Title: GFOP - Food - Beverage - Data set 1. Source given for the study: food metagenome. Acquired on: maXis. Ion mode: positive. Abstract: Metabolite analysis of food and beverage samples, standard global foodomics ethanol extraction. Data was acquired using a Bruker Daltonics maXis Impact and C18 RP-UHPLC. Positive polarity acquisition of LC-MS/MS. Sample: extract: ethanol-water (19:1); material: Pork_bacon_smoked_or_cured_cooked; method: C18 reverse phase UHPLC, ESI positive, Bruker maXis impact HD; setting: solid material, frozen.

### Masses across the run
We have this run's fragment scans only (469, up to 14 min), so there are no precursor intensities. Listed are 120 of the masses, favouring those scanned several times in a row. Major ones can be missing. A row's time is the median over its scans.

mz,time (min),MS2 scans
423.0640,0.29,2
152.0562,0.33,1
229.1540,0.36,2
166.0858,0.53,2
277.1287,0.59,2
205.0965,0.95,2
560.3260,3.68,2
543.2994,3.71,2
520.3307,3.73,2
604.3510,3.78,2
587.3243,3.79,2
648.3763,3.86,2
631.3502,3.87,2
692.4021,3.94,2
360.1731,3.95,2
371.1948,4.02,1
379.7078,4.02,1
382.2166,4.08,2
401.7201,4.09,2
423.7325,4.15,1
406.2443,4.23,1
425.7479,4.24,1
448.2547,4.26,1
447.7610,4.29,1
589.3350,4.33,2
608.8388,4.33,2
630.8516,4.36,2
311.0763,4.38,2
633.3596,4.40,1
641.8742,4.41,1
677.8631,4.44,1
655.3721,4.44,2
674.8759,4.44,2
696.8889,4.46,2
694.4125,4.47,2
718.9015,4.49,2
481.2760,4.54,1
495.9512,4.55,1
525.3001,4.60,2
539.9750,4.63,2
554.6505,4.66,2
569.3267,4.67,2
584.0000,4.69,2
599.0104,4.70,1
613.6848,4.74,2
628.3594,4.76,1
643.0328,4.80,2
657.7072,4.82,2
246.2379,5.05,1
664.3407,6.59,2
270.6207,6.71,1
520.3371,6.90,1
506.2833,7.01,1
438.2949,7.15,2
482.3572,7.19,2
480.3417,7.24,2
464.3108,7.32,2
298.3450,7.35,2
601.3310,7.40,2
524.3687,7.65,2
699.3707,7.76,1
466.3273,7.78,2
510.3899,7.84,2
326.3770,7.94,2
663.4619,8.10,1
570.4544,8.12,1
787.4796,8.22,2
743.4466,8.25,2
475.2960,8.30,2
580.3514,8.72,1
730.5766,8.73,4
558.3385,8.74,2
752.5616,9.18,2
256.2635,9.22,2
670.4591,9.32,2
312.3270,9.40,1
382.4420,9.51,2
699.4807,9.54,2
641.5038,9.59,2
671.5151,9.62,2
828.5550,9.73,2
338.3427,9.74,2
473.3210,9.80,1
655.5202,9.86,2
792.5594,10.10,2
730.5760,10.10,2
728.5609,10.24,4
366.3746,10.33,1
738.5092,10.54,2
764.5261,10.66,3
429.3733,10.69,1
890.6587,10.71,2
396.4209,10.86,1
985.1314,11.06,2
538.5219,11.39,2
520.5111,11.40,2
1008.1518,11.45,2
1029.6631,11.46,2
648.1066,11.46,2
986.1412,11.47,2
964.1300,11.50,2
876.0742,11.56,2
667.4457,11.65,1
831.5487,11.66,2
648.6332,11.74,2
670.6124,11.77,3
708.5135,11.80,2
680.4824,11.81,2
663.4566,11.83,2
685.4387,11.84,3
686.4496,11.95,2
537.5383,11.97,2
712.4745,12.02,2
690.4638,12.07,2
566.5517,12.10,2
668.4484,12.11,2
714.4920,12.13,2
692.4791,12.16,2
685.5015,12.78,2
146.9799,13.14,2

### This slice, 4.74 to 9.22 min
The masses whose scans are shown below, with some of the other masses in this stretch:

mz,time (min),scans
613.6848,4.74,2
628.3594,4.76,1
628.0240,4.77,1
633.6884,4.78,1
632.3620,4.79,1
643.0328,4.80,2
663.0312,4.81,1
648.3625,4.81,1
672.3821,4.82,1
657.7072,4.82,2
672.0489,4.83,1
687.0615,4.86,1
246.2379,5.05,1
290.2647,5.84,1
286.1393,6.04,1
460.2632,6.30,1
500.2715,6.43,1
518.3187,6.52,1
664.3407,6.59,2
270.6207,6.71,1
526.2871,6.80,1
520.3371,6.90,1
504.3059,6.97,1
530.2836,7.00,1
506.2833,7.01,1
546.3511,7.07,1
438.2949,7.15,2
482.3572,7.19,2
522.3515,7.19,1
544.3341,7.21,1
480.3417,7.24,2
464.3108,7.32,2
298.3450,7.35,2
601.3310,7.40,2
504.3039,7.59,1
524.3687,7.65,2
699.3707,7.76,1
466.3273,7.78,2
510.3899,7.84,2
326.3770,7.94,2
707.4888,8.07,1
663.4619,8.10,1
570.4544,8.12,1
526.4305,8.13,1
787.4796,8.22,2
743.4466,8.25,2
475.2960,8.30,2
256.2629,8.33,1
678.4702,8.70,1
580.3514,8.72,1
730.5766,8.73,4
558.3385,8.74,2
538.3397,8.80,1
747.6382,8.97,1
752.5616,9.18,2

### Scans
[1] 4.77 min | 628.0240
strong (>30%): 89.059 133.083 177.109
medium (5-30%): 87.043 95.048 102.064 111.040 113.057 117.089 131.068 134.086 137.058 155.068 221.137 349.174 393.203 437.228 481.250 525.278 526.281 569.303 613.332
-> Low-mass fragments fit 89.059 C4H9O2+, 87.043 C4H7O2+.

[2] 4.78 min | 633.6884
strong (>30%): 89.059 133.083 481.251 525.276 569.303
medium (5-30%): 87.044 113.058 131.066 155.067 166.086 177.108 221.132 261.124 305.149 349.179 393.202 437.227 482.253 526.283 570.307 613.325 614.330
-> Low-mass fragments fit 89.059 C4H9O2+, 87.044 C4H7O2+.

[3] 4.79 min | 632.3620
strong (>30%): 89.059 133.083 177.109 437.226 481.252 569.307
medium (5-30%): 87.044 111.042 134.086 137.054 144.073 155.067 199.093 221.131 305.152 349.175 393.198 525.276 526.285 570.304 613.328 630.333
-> Low-mass fragments fit 89.059 C4H9O2+, 87.044 C4H7O2+.

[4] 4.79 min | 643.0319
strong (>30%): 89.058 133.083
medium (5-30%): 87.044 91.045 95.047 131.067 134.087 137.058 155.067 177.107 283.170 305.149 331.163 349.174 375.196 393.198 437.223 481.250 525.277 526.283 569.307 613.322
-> Low-mass fragments fit 89.058 C4H9O2+, 87.044 C4H7O2+.

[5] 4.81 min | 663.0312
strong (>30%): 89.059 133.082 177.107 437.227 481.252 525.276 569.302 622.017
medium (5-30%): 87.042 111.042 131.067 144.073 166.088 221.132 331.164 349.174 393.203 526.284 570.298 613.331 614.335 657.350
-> Low-mass fragments fit 89.059 C4H9O2+, 87.042 C4H7O2+.

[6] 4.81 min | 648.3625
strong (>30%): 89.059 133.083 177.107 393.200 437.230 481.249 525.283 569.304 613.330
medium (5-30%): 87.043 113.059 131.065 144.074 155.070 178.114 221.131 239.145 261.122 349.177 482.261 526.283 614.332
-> Precursor loses H2O + NH3 to 613.330. Low-mass fragments fit 89.059 C4H9O2+, 87.043 C4H7O2+.

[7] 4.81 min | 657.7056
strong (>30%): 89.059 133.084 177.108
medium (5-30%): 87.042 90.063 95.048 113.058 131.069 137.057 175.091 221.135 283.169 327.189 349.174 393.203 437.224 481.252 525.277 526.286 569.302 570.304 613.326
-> Low-mass fragments fit 89.059 C4H9O2+, 87.042 C4H7O2+.

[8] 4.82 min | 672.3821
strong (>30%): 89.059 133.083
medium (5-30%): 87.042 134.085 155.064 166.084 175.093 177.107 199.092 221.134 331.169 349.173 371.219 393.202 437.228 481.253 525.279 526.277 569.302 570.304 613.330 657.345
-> Low-mass fragments fit 89.059 C4H9O2+, 87.042 C4H7O2+.

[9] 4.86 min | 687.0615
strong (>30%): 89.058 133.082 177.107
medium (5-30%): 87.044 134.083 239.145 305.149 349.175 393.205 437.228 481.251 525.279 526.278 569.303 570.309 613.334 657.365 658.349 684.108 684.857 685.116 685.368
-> Low-mass fragments fit 89.058 C4H9O2+, 87.044 C4H7O2+.

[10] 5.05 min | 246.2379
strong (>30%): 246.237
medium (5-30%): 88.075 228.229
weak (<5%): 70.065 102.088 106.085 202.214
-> Precursor loses H2O to 228.229.

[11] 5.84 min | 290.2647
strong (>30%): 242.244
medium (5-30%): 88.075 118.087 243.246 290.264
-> Best ion formula, uncertain: C16H36NO3+. This scan alone may not settle the call. Some main peaks are unassigned, so the spectrum may be mixed.

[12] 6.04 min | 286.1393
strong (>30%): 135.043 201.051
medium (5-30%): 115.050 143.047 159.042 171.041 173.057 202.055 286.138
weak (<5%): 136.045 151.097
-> Best ion formula, uncertain: C17H20NO3+. This scan alone may not settle the call. Some main peaks are unassigned, so the spectrum may be mixed.

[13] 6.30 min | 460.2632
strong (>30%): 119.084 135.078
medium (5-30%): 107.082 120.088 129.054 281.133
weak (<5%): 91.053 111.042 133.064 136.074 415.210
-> Ranked ion formulas (unconfirmed): C21H38N3O8+ 0.09.

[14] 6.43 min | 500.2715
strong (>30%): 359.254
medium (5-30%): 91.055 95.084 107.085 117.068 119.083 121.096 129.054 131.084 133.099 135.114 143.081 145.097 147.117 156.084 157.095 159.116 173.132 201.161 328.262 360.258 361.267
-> A weak lead: LPE 20:5, C25H42NO7P, [M+H]+.
Peaks: 91.055: C7H7+; 95.084: C7H11+; 107.085: C8H11+; 129.054: C6H9O3+; 131.084: C10H11+; 133.099: C10H13+; 147.117: C11H15+; 159.116: C12H15+; 173.132: C13H17+; 201.161: C15H21+; 328.262: C22H34NO+; 359.254: C23H35O3+

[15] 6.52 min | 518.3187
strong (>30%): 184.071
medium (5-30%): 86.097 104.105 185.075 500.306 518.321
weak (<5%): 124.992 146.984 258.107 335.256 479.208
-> Ion C26H49NO7P+, likely [M+H]+ of C26H48NO7P; structure open.
Peaks: 86.097: C5H12N+; 104.105: C5H14NO+; 184.071: C5H15NO4P+; 518.321: C26H49NO7P+ precursor

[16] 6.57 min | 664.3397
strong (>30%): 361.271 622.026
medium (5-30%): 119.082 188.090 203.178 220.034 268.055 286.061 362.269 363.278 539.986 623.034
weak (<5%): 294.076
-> Best ion formula, uncertain: C31H55NO12P+. This scan alone may not settle the call.
Peaks: 188.090: C8H14NO4+; 203.178: C15H23+; 361.271: C23H37O3+; 362.269: C22H36NO3+
Structure candidates for C31H54NO12P [M+H]+, most likely first: 9% CCCCCC=CCC=CCC=CCC=CCCCC(=O)OC(CO)COP(=O)(O)OCCNCC1(O)OCC(O)C(O)C1O (in silico); 3% CCCCCC=CCC=CCC=CCC=CCCCC(=O)OCC(O)COP(=O)(O)OCCNCC1(O)OCC(O)C(O)C1O (in silico); 88% not listed

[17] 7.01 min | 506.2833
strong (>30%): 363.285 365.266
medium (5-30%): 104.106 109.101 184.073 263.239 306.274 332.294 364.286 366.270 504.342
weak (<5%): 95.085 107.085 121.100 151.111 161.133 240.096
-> The ion is C24H45NO8P+.
Peaks: 104.106: C5H14NO+; 107.085: C8H11+; 109.101: C8H13+; 184.073: C5H15NO4P+; 263.239: C18H31O+; 332.294: C22H38NO+; 363.285: C23H39O3+; 365.266: C22H37O4+

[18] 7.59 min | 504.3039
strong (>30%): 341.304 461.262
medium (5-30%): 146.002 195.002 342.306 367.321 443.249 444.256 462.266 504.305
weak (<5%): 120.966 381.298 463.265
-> LPE 18:0, C23H48NO7P, [M+Na]+ (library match). The spectrum gives chain length, not branching or attachment site. Class: lysophosphatidylethanolamine.
Peaks: 195.002: C3H9NaO6P+; 341.304: C21H41O3+; 381.298: C21H42NaO4+; 443.249: C21H41NaO6P+ (loss of C2H7NO); 461.262: C21H43NaO7P+ (loss of C2H5N); 504.305: C23H48NNaO7P+ precursor

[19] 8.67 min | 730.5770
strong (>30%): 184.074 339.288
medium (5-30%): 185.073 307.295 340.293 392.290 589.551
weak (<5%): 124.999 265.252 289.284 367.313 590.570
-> The ion is C41H81NO7P+. Class: Glycerophospholipids.
Peaks: 265.252: C18H33O+; 307.295: C21H39O+; 339.288: C21H39O3+; 589.551: C39H73O3+

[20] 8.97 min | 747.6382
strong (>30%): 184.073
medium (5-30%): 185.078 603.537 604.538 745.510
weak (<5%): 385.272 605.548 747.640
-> Level 3: SM 37:0;O2 | C42H87N2O6P | [M+H]+. Only the total of carbons and double bonds is known.
Peaks: 604.538: C35H75NO4P+; 747.640: C42H88N2O6P+ precursor

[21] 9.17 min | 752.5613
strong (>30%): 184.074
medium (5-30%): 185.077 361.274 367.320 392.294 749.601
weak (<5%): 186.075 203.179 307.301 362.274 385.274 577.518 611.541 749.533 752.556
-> The ion is C43H79NO7P+. Class: Glycerophospholipids.
Peaks: 361.274: C23H37O3+; 367.320: C23H43O3+; 752.556: C43H79NO7P+ precursor

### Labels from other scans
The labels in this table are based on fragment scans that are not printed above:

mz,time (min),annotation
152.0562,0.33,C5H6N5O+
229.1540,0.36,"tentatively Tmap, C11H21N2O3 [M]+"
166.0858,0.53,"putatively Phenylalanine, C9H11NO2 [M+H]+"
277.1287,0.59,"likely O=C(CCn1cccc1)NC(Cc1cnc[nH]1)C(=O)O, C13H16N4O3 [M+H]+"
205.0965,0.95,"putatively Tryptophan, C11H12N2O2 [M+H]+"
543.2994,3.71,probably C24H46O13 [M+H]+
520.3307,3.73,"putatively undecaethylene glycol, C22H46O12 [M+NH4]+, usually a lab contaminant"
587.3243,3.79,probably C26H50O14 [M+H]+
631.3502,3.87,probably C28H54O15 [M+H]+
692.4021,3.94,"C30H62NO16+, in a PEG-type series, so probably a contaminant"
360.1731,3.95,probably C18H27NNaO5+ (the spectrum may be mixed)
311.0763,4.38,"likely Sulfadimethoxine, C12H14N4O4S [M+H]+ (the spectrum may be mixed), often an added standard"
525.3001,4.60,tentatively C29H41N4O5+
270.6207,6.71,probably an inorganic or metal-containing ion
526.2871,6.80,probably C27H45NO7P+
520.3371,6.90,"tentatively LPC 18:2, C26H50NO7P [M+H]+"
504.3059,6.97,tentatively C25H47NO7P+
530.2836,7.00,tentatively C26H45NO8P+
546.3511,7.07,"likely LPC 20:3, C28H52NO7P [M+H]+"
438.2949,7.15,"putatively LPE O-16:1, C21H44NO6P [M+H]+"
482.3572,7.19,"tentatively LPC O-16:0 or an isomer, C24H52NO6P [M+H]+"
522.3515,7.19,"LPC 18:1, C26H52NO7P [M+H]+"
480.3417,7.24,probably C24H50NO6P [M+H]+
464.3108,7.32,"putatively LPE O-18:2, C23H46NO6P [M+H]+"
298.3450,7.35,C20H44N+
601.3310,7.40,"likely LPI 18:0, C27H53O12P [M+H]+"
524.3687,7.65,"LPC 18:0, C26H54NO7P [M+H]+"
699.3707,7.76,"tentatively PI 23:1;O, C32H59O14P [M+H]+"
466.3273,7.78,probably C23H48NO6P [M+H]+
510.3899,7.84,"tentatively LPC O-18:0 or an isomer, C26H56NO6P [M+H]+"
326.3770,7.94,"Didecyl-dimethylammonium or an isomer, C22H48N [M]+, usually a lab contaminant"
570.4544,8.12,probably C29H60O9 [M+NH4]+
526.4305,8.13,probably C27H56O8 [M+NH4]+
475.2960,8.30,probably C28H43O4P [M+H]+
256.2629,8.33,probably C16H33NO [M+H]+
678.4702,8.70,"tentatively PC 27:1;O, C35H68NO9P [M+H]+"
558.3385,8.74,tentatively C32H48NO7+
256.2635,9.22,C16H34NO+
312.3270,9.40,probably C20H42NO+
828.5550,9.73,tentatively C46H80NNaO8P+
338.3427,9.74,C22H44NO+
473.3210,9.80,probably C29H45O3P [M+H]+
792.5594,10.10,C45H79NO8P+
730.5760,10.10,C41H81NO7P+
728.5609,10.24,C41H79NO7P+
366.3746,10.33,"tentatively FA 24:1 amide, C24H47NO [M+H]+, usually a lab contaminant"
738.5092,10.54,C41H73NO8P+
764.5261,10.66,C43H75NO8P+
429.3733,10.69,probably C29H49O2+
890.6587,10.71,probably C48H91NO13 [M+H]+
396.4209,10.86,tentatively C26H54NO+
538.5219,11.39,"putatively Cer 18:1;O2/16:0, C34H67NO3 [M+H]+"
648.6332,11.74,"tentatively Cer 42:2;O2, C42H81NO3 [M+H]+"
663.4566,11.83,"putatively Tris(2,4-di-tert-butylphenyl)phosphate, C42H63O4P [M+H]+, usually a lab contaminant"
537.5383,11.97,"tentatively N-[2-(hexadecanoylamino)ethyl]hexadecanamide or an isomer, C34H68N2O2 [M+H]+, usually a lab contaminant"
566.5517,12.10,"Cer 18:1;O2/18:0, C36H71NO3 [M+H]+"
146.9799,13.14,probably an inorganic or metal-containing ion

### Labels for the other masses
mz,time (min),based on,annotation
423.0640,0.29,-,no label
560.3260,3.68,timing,probably [M+NH4]+ of the molecule that gives 543.2994 (C24H46O13)
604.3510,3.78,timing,probably [M+NH4]+ of the molecule that gives 587.3243 (C26H50O14)
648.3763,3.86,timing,probably [M+NH4]+ of the molecule that gives 631.3502 (C28H54O15)
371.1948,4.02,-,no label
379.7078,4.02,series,"likely an ethoxylated polymer, in a series 44.026 Da apart in neutral mass"
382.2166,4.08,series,"likely an ethoxylated polymer, in a series 44.026 Da apart in neutral mass"
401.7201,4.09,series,"likely an ethoxylated polymer, in a series 44.026 Da apart in neutral mass"
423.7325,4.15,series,"likely an ethoxylated polymer, in a series 44.026 Da apart in neutral mass"
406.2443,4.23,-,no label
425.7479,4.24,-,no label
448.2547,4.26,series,"likely an ethoxylated polymer, in a series 44.026 Da apart in neutral mass"
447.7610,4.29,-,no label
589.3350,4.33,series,"likely an ethoxylated polymer, in a series 44.026 Da apart in neutral mass"
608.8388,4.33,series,"likely an ethoxylated polymer, in a series 44.026 Da apart in neutral mass"
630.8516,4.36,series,"likely an ethoxylated polymer, in a series 44.026 Da apart in neutral mass"
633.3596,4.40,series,"likely an ethoxylated polymer, in a series 44.026 Da apart in neutral mass"
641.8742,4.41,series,"likely an ethoxylated polymer, in a series 44.026 Da apart in neutral mass"
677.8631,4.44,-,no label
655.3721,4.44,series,"likely an ethoxylated polymer, in a series 44.026 Da apart in neutral mass"
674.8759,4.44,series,"likely an ethoxylated polymer, in a series 44.026 Da apart in neutral mass"
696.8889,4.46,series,"likely an ethoxylated polymer, in a series 44.026 Da apart in neutral mass"
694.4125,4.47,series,"likely an ethoxylated polymer, in a series 44.026 Da apart in neutral mass"
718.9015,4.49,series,"likely an ethoxylated polymer, in a series 44.026 Da apart in neutral mass"
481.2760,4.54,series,"likely an ethoxylated polymer, in a series 44.026 Da apart in neutral mass"
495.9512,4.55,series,"likely an ethoxylated polymer, in a series 44.026 Da apart in neutral mass"
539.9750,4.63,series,"likely an ethoxylated polymer, in a series 44.026 Da apart in neutral mass"
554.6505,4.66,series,"likely an ethoxylated polymer, in a series 44.026 Da apart in neutral mass"
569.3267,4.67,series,"likely an ethoxylated polymer, in a series 44.026 Da apart in neutral mass"
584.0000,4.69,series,"likely an ethoxylated polymer, in a series 44.026 Da apart in neutral mass"
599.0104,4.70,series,"likely an ethoxylated polymer, in a series 44.026 Da apart in neutral mass"
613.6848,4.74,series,"likely an ethoxylated polymer, in a series 44.026 Da apart in neutral mass"
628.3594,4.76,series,"likely an ethoxylated polymer, in a series 44.026 Da apart in neutral mass"
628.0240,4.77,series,"likely an ethoxylated polymer, in a series 44.026 Da apart in neutral mass"
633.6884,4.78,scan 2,no label
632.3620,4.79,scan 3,no label
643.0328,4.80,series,"likely an ethoxylated polymer, in a series 44.026 Da apart in neutral mass"
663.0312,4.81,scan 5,no label
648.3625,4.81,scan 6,no label
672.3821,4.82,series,"likely an ethoxylated polymer, in a series 44.026 Da apart in neutral mass"
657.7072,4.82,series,"likely an ethoxylated polymer, in a series 44.026 Da apart in neutral mass"
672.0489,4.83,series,"likely an ethoxylated polymer, in a series 44.026 Da apart in neutral mass"
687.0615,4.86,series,"likely an ethoxylated polymer, in a series 44.026 Da apart in neutral mass"
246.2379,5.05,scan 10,no label
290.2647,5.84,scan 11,tentatively C16H36NO3+ (the spectrum may be mixed)
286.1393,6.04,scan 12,tentatively C17H20NO3+ (the spectrum may be mixed)
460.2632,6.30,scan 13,no label
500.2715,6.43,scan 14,"tentatively LPE 20:5, C25H42NO7P [M+H]+"
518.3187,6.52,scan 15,probably C26H48NO7P [M+H]+
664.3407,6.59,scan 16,tentatively C31H55NO12P+
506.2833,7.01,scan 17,C24H45NO8P+
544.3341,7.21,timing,probably [M+Na]+ of the molecule that gives 522.3515 (LPC 18:1)
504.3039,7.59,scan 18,"putatively LPE 18:0, C23H48NO7P [M+Na]+"
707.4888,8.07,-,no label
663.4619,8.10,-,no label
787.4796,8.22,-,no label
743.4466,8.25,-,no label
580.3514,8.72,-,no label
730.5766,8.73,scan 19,C41H81NO7P+
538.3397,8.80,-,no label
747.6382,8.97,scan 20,"SM 37:0;O2, C42H87N2O6P [M+H]+"
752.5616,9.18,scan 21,C43H79NO7P+
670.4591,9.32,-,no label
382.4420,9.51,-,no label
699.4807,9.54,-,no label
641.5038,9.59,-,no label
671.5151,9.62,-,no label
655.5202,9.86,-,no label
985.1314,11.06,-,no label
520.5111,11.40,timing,probably [M+H-H2O]+ of the molecule that gives 538.5219 (putatively Cer 18:1;O2/16:0)
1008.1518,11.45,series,"likely an ethoxylated polymer, in a series 44.026 Da apart in neutral mass"
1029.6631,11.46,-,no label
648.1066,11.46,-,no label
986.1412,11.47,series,"likely an ethoxylated polymer, in a series 44.026 Da apart in neutral mass"
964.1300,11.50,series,"likely an ethoxylated polymer, in a series 44.026 Da apart in neutral mass"
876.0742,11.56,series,"likely an ethoxylated polymer, in a series 44.026 Da apart in neutral mass"
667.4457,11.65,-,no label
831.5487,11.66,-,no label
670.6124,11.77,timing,probably [M+Na]+ of the molecule that gives 648.6332 (tentatively Cer 42:2;O2)
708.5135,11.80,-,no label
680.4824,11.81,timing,"probably [M+NH4]+ of the molecule that gives 663.4566 (putatively Tris(2,4-di-tert-butylphenyl)phosphate), usually a lab contaminant"
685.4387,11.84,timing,"probably [M+Na]+ of the molecule that gives 663.4566 (putatively Tris(2,4-di-tert-butylphenyl)phosphate), usually a lab contaminant"
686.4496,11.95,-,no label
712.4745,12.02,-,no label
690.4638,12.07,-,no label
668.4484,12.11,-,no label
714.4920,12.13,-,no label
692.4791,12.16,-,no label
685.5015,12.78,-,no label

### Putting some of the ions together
- At 3.71 min, 2 masses probably come from one molecule, C24H46O13: 543.2994 [M+H]+ and 560.3260 [M+NH4]+.
- At 3.79 min, 2 masses probably come from one molecule, C26H50O14: 587.3243 [M+H]+ and 604.3510 [M+NH4]+.
- At 3.87 min, 2 masses probably come from one molecule, C28H54O15: 631.3502 [M+H]+ and 648.3763 [M+NH4]+.
- At 7.19 min, 2 masses probably come from one molecule, LPC 18:1 (C26H52NO7P): 522.3515 [M+H]+ and 544.3341 [M+Na]+.
- At 11.39 min, 2 masses probably come from one molecule, putatively Cer 18:1;O2/16:0 (C34H67NO3): 538.5219 [M+H]+ and 520.5111 [M+H-H2O]+.
- At 11.74 min, 2 masses probably come from one molecule, tentatively Cer 42:2;O2 (C42H81NO3): 648.6332 [M+H]+ and 670.6124 [M+Na]+.
- At 11.83 min, 3 masses probably come from one molecule, putatively Tris(2,4-di-tert-butylphenyl)phosphate (C42H63O4P), usually a lab contaminant: 663.4566 [M+H]+, 685.4387 [M+Na]+ and 680.4824 [M+NH4]+.